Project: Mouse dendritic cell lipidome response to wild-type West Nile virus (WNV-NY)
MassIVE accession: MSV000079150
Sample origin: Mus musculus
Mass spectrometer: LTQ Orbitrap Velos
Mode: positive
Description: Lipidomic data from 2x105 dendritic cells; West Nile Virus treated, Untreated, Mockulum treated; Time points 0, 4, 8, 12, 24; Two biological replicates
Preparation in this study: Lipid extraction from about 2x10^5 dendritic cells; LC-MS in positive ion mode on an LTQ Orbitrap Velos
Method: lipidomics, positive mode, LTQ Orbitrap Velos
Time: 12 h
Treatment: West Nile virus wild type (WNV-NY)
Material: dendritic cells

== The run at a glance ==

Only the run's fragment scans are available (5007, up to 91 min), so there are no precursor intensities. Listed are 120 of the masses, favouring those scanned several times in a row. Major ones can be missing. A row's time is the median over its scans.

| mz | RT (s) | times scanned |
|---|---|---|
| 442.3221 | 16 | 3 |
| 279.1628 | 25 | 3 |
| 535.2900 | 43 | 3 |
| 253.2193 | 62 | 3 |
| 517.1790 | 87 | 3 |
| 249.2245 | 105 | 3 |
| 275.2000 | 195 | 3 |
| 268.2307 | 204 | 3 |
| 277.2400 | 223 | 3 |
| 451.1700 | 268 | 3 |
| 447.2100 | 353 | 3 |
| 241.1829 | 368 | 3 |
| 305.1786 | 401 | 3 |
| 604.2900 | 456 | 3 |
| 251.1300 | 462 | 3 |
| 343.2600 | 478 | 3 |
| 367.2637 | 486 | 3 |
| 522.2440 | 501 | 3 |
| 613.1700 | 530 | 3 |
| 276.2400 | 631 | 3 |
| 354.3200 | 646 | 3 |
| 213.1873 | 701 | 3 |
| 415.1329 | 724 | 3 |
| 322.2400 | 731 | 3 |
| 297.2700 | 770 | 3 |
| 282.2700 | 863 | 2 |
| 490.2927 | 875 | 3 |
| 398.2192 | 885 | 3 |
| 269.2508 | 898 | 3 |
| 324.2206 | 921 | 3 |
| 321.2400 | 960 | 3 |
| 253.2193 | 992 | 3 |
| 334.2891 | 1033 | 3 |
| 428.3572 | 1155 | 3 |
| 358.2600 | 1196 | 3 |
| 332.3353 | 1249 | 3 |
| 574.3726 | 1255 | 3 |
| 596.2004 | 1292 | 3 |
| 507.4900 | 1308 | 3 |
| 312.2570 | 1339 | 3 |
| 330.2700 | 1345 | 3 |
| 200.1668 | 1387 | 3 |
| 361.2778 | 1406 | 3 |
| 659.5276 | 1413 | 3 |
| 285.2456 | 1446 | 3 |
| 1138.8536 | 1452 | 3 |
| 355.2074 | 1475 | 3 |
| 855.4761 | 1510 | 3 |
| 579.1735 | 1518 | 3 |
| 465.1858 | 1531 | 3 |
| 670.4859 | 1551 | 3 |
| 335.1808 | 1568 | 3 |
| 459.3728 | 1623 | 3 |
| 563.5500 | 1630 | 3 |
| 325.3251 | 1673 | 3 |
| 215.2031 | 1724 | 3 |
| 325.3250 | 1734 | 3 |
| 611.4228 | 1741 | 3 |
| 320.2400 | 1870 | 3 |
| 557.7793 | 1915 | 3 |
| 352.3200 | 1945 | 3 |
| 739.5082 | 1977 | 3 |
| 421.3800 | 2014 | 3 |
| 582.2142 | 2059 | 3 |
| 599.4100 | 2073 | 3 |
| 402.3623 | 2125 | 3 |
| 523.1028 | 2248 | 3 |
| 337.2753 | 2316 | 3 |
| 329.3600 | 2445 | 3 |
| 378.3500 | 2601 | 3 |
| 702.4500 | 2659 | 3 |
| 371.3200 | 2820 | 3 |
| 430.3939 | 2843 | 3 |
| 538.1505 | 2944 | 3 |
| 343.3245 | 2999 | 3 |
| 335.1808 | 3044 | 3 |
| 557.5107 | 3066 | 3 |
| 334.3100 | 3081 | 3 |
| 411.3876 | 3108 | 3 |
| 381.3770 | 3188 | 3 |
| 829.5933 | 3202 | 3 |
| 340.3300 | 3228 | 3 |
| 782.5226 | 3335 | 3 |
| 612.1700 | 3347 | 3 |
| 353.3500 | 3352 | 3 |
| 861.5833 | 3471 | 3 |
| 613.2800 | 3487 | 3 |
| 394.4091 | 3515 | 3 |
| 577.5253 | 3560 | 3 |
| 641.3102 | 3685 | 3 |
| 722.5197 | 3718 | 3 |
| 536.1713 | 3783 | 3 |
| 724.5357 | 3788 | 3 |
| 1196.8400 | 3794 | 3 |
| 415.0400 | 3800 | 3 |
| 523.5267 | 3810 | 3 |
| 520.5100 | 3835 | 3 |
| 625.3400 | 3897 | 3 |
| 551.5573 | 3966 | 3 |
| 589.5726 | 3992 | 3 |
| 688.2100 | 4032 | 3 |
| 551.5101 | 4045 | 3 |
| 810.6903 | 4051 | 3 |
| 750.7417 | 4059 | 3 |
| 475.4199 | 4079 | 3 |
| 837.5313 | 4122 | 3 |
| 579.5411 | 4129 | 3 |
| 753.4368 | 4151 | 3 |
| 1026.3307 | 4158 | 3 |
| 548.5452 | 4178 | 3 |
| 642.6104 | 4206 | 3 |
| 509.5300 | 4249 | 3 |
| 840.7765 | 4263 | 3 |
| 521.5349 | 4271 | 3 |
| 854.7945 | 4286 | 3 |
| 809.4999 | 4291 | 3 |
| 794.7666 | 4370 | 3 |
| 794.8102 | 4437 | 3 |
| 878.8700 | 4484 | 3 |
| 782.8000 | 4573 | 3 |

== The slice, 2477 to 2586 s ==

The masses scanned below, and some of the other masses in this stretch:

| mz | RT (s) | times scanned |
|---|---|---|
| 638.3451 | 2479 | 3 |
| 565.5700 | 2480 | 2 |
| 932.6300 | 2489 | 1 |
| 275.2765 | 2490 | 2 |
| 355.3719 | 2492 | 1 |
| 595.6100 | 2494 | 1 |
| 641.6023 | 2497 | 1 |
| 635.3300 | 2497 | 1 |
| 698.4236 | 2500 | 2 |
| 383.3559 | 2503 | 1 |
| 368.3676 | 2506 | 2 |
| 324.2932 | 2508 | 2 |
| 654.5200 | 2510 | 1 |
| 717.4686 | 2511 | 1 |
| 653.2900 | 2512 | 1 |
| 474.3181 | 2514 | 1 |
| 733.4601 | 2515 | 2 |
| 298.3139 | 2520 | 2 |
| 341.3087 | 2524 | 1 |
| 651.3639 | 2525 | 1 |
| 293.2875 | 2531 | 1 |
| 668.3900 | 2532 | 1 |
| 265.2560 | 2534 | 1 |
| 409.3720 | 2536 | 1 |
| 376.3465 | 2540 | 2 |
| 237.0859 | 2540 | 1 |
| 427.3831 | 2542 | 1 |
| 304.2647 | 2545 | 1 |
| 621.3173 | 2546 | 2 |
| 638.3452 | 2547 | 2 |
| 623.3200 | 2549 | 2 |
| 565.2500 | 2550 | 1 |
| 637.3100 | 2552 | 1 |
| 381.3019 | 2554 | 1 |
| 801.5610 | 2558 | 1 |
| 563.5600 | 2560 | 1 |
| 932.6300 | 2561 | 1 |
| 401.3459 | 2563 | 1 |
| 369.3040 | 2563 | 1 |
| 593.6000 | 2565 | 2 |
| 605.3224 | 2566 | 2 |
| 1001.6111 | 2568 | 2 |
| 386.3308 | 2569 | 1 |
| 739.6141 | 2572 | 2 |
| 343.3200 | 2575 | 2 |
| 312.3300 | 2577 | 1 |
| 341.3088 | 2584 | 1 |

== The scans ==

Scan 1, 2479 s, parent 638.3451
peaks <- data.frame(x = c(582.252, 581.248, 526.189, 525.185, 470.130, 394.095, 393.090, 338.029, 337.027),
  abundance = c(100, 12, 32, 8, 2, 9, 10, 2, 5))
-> Ion formula probably C33H54NO7P2+. Another ion of the same compound would help confirm this. Some main peaks are unassigned, so the spectrum may be mixed.

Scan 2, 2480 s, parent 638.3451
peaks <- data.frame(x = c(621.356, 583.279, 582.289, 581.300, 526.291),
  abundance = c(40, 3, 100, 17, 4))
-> Ion formula probably C33H54NO7P2+. Another ion of the same compound would help confirm this.

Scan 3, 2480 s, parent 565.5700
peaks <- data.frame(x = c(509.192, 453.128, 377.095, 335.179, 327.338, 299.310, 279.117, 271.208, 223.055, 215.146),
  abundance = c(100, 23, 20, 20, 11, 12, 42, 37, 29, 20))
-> Ion formula probably C36H73N2O2+.

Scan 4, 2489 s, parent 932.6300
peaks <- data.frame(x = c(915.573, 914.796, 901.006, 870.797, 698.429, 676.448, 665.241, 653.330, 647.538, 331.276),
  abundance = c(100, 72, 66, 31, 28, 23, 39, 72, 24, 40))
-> Ion formula probably C49H91NO13P+.

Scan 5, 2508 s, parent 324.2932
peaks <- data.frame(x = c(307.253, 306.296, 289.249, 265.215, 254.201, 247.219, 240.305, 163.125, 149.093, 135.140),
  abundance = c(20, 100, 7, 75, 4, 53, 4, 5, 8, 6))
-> Composition C20H38NO2+; not identified further. A better scan would help confirm this. Some main peaks are unassigned, so the spectrum may be mixed.

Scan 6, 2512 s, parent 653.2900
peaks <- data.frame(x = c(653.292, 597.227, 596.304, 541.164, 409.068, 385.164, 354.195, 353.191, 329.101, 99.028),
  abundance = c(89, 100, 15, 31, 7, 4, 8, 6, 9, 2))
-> Mass differences fit C4H8 to 597.227. Formula candidates: C29H49O14S+ 0.10.

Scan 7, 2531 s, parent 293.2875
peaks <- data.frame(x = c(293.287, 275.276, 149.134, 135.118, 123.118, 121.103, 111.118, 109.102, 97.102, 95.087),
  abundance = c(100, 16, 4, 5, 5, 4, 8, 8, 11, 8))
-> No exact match. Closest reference: Lactobacillic acid, CCCCCCC1CC1CCCCCCCCCC(=O)O ([M+H-H2O]+ 279.2682), shifted by +14.0157 (+CH2). That gives C20H37O+. Most simply one more CH2 (methylated form or homolog), position undetermined.
Peaks: 95.087: C7H11+; 97.102: C7H13+; 109.102: C8H13+; 111.118: C8H15+; 121.103: C9H13+; 123.118: C9H15+; 135.118: C10H15+; 149.134: C11H17+; 275.276: C20H35+; 293.287: C20H37O+ (precursor)

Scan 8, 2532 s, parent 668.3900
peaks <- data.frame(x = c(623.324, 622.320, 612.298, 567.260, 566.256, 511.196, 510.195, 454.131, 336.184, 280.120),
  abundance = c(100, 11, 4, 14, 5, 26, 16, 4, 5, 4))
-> Formula candidates: C31H58NO14+ 0.28.

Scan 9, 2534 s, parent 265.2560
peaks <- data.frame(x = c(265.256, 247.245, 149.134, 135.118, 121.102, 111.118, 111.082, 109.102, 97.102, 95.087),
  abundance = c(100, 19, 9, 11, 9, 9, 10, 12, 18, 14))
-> Level 3: related to the [M+H-H2O]+ ion of Lactobacillic acid, CCCCCCC1CC1CCCCCCCCCC(=O)O, with -CH2 (-14.0157 Da). Ion formula C18H33O+.
Peaks: 95.087: C7H11+; 97.102: C7H13+; 109.102: C8H13+; 111.082: C7H11O+; 111.118: C8H15+; 121.102: C9H13+; 135.118: C10H15+; 149.134: C11H17+; 247.245: C18H31+; 265.256: C18H33O+ (precursor)

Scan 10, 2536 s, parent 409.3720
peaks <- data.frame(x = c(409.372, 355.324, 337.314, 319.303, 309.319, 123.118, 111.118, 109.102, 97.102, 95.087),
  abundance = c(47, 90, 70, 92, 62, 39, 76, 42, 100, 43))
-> Composition C26H49O3+; not identified further. Estimated probability 0.93.
Peaks: 95.087: C7H11+; 97.102: C7H13+; 109.102: C8H13+; 111.118: C8H15+; 123.118: C9H15+; 309.319: C21H41O+; 319.303: C22H39O+; 337.314: C22H41O2+; 355.324: C22H43O3+; 409.372: C26H49O3+ (precursor)

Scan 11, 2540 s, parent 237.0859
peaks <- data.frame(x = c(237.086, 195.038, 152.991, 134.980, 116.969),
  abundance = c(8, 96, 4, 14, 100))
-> Probably not a sample metabolite as such: calcium adduct ion, CaC8H21O3S+. Estimated probability 0.93.

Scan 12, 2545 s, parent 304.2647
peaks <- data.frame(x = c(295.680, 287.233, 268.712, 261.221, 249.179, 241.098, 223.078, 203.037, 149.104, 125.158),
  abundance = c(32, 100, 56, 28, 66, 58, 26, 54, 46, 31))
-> Composition C18H35NNaO+; not identified further. Another ion of the same compound would help confirm this.

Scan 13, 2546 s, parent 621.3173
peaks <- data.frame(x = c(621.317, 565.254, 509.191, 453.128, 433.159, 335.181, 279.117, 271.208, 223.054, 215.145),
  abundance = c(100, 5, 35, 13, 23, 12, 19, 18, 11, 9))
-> Likely formula C33H50O7P2 ([M+H]+, ion C33H51O7P2+). Estimated probability 0.96. Likely class: Benzene and substituted derivatives.
Peaks: 215.145: C15H19O+; 271.208: C19H27O+; 433.159: C19H31O7P2+; 453.128: C21H27O7P2+; 509.191: C25H35O7P2+; 565.254: C29H43O7P2+; 621.317: C33H51O7P2+ (precursor)

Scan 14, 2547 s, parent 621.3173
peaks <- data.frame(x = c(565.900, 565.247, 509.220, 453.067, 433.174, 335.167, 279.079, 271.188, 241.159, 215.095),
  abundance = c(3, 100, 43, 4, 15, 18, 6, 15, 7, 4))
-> Composition C33H51O7P2+; not identified further. A better scan would help confirm this.

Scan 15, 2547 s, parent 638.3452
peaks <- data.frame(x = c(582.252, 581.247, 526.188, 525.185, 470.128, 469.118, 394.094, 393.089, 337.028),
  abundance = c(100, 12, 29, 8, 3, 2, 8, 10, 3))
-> Ion formula probably C33H54NO7P2+. Another ion of the same compound would help confirm this. Some main peaks are unassigned, so the spectrum may be mixed.

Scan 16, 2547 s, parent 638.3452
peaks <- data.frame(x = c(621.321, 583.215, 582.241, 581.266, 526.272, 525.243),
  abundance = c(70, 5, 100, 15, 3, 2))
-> Ion formula probably C33H54NO7P2+. Another ion of the same compound would help confirm this. Some main peaks are unassigned, so the spectrum may be mixed.

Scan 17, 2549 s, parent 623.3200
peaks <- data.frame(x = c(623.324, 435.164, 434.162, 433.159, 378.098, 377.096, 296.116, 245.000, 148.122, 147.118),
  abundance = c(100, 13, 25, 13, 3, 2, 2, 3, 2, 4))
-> Likely formula C33H50O7P2 ([M+H]+, ion C33H51O7P2+). What was isolated is the M+2 isotope of that ion. Estimated probability 0.76.

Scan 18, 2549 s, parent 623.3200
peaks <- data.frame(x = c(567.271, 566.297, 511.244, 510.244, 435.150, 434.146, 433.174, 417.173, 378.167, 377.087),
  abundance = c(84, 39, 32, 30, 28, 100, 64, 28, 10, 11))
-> Likely formula C33H50O7P2 ([M+H]+, ion C33H51O7P2+). What was isolated is the M+2 isotope of that ion. Estimated probability 0.73.

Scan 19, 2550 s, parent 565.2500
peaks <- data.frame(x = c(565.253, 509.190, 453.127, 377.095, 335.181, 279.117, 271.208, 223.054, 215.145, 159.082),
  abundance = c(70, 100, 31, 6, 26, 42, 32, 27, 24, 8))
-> Ion formula probably C29H43O7P2+. Estimated probability 0.58.
Peaks: 159.082: C11H11O+; 215.145: C15H19O+; 271.208: C19H27O+; 377.095: C15H23O7P2+; 453.127: C21H27O7P2+; 509.190: C25H35O7P2+; 565.253: C29H43O7P2+ (precursor)

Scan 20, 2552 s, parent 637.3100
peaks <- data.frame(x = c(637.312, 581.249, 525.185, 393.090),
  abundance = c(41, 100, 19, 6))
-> Mass differences fit C4H8 to 581.249. Formula candidates: C29H49O15+ 0.35.

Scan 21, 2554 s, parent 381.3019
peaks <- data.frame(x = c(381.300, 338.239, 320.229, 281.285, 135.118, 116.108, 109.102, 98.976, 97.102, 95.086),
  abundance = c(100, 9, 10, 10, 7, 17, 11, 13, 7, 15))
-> Small ions: 97.102 C7H13+.

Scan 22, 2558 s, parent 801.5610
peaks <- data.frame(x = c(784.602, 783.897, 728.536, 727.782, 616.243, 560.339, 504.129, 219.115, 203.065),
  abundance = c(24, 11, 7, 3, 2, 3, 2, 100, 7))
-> Ion formula probably C48H73N4O6+. Another ion of the same compound would help confirm this. Estimated probability 0.61.
Peaks: 219.115: C12H15N2O2+

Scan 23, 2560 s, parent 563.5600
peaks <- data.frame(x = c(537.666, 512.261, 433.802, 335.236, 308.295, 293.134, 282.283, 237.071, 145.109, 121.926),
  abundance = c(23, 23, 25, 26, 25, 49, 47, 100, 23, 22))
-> Ion formula probably C36H71N2O2+. Another ion of the same compound would help confirm this.

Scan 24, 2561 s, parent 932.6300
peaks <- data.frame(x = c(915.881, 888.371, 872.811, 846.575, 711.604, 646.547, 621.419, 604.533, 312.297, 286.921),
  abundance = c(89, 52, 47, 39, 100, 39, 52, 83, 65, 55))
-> Ion formula probably C49H91NO13P+. Estimated probability 0.51.
Peaks: 621.419: C32H62O9P+

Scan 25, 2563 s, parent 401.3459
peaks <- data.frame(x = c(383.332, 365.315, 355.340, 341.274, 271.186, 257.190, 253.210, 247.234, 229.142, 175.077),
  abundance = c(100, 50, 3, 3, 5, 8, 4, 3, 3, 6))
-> Ion formula probably C27H45O2+. Estimated probability 0.59.
Possible structures for C27H44O2 [M+H]+ (probability): 14% CC(C)CCCC(C)C1CCC2C3=C(CCC21C)C1(C)CCC(O)CC1CC3=O; 8% CC(C)CCCC(C)C1CCC2=C3C(=O)CC4CC(O)CCC4(C)C3CCC21C; 8% cholesta-5,7-dien-3beta,4beta-diol, CC(C)CCCC(C)C1CCC2C3=CC=C4C(O)C(O)CCC4(C)C3CCC21C; 7% CC(C)CCCC(C)C1CCC2C3=C(C(=O)CC21C)C1(C)CCC(O)CC1CC3; 4% Colestolone, CC(C)CCCC(C)C1CC(=O)C2=C3CCC4CC(O)CCC4(C)C3CCC21C; 59% something else
Peaks: 175.077: C11H11O2+; 257.190: C18H25O+; 383.332: C27H43O+

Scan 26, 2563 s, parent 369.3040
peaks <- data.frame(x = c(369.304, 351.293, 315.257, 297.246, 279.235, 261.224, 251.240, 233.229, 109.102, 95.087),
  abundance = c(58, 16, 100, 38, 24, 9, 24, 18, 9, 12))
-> Composition C22H41O4+; not identified further. Estimated probability 0.92.
Possible structures (probability): 14% 1,6-dioxacyclotetracosane-7,24-dione, O=C1CCCCCCCCCCCCCCCCC(=O)OCCCCO1 as [M+H]+; 4% O=C(O)CCCCCCCCCCCCCCCCC(=O)OCCCCO as [M+H-H2O]+ (in silico); 82% something else
Peaks: 95.087: C7H11+; 109.102: C8H13+; 233.229: C17H29+; 251.240: C17H31O+; 279.235: C18H31O2+; 297.246: C18H33O3+; 315.257: C18H35O4+; 351.293: C22H39O3+; 369.304: C22H41O4+ (precursor)

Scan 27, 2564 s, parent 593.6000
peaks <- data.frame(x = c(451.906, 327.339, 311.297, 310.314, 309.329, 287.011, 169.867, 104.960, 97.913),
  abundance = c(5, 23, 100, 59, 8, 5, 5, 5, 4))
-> Tentatively CCCCCCCCCCCCCCCCCC(=O)NCCNC(=O)CCCCCCCCCCCCCCCCC or a related isomer (C38H76N2O2, [M+H]+). Estimated probability 0.56.
Peaks: 309.329: C20H41N2+; 310.314: C20H40NO+; 311.297: C20H39O2+; 327.339: C20H43N2O+

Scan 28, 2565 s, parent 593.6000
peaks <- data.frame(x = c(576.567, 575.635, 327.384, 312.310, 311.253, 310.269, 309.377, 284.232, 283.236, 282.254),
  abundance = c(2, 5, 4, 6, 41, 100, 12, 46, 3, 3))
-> Ion formula probably C38H77N2O2+. A better scan would help confirm this. Some main peaks are unassigned, so the spectrum may be mixed.

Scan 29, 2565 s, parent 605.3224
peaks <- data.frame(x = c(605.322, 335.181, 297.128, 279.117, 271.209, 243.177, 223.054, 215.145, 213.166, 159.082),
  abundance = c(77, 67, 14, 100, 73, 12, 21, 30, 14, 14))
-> Bis (2,4-di-tert-butylphenyl) pentaerythritol diphosphite, CC(C)(C)c1ccc(OP2OCC3(CO2)COP(Oc2ccc(C(C)(C)C)cc2C(C)(C)C)OC3)c(C(C)(C)C)c1 or a close isomer (C33H50O6P2, [M+H]+). Estimated probability 0.91. Likely class: Benzene and substituted derivatives.
Possible structures for C33H50O6P2 [M+H]+ (probability): 41% Bis (2,4-di-tert-butylphenyl) pentaerythritol diphosphite, CC(C)(C)c1ccc(OP2OCC3(CO2)COP(Oc2ccc(C(C)(C)C)cc2C(C)(C)C)OC3)c(C(C)(C)C)c1; 59% something else
Peaks: 159.082: C11H11O+; 213.166: C16H21+; 215.145: C15H19O+; 243.177: C17H23O+; 271.209: C19H27O+; 605.322: C33H51O6P2+ (precursor)

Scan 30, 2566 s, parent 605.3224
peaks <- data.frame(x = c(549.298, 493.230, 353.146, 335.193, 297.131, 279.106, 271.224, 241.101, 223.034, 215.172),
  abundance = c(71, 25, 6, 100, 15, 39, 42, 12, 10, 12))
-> Likely Bis (2,4-di-tert-butylphenyl) pentaerythritol diphosphite, CC(C)(C)c1ccc(OP2OCC3(CO2)COP(Oc2ccc(C(C)(C)C)cc2C(C)(C)C)OC3)c(C(C)(C)C)c1 (C33H50O6P2, [M+H]+). Estimated probability 0.73. Likely class: Benzene and substituted derivatives. A better scan would help confirm this.
Possible structures for C33H50O6P2 [M+H]+ (probability): 73% Bis (2,4-di-tert-butylphenyl) pentaerythritol diphosphite, CC(C)(C)c1ccc(OP2OCC3(CO2)COP(Oc2ccc(C(C)(C)C)cc2C(C)(C)C)OC3)c(C(C)(C)C)c1; 27% something else
Peaks: 493.230: C26H39O5P2+; 549.298: C30H47O5P2+

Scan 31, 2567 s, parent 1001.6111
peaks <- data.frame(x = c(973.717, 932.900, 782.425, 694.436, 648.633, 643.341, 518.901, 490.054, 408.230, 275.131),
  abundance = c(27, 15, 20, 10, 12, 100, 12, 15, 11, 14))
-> Ion formula probably C52H89O18+. A better scan would help confirm this. Estimated probability 0.72.
Possible structures for C52H88O18 [M+H]+ (probability): 19% COC1CCC(OC2CC(C3OC(C)(O)C(C)CC3C)OC2C2(C)CCC(C3(C)CCC4(CC(O)C(C)C(C(C)C5OC(O)(CC(=O)O)C(C)C(OC6CCC(OC)C(C)O6)C5OC)O4)O3)O2)OC1C; 81% something else
Peaks: 275.131: C16H19O4+; 643.341: C32H51O13+

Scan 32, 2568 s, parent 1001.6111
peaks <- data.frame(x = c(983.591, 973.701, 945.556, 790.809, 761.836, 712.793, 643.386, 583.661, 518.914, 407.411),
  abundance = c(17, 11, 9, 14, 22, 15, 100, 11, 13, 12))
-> Ion formula probably C52H89O18+. A better scan would help confirm this.

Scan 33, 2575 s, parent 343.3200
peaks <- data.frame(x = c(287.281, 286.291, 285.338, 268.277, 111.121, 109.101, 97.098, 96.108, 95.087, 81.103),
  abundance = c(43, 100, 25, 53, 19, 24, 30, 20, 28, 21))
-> Small ions: 95.087 C7H11+.

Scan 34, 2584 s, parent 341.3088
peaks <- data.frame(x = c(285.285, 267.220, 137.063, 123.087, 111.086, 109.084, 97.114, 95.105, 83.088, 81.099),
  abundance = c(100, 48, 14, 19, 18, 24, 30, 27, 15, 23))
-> Composition C21H41O3+; not identified further. A better scan would help confirm this. Some main peaks are unassigned, so the spectrum may be mixed.

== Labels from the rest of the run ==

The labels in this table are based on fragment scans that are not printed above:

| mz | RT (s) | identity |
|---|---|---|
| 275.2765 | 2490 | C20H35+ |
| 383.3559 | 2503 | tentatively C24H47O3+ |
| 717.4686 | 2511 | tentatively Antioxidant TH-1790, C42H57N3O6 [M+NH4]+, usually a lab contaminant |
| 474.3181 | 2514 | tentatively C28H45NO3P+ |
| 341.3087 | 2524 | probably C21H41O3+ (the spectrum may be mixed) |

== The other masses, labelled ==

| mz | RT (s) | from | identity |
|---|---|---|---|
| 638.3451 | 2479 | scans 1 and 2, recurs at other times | tentatively C33H54NO7P2+ (the spectrum may be mixed) (perhaps background, or a peak's tail) |
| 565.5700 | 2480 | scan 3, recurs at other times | tentatively C36H73N2O2+ (perhaps background, or a peak's tail) |
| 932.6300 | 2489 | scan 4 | tentatively C49H91NO13P+ |
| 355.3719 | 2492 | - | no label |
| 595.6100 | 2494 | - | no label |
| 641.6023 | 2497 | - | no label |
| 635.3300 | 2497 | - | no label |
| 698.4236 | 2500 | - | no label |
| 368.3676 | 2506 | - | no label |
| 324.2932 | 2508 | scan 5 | probably C20H38NO2+ (the spectrum may be mixed) |
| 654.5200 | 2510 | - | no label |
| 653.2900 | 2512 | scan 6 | no label |
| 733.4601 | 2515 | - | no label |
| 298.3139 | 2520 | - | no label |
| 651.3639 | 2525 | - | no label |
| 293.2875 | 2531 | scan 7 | C20H37O+ |
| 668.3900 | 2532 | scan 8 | no label |
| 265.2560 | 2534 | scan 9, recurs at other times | C18H33O+ (perhaps background, or a peak's tail) |
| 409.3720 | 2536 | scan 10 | C26H49O3+ |
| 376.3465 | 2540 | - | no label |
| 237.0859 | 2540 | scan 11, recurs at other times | probably a calcium adduct ion (perhaps background, or a peak's tail) |
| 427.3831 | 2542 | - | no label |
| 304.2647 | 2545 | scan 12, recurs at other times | probably C18H35NNaO+ (perhaps background, or a peak's tail) |
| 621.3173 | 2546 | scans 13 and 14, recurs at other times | probably C33H50O7P2 [M+H]+ (perhaps background, or a peak's tail) |
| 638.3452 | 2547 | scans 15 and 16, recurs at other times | tentatively C33H54NO7P2+ (the spectrum may be mixed) (perhaps background, or a peak's tail) |
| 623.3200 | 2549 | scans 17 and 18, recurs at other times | perhaps an isotope peak of C33H51O7P2+ (perhaps background, or a peak's tail) |
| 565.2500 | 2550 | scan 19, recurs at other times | tentatively C29H43O7P2+ (perhaps background, or a peak's tail) |
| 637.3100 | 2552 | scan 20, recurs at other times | no label (perhaps background, or a peak's tail) |
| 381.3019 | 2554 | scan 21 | no label |
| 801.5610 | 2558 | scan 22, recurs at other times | tentatively C48H73N4O6+ (perhaps background, or a peak's tail) |
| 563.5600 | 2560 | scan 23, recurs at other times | tentatively C36H71N2O2+ (perhaps background, or a peak's tail) |
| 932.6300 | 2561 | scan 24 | tentatively C49H91NO13P+ |
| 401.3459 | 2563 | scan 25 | tentatively C27H45O2+ |
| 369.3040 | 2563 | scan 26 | C22H41O4+ |
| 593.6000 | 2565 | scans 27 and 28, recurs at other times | tentatively CCCCCCCCCCCCCCCCCC(=O)NCCNC(=O)CCCCCCCCCCCCCCCCC or an isomer, C38H76N2O2 [M+H]+, usually a lab contaminant (perhaps background, or a peak's tail) |
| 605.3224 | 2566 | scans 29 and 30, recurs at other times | Bis (2,4-di-tert-butylphenyl) pentaerythritol diphosphite or an isomer, C33H50O6P2 [M+H]+, usually a lab contaminant (perhaps background, or a peak's tail) |
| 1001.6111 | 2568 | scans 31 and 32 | tentatively C52H89O18+ |
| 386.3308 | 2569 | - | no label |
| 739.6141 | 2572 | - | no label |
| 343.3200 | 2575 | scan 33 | no label |
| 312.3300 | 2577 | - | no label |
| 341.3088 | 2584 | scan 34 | probably C21H41O3+ (the spectrum may be mixed) |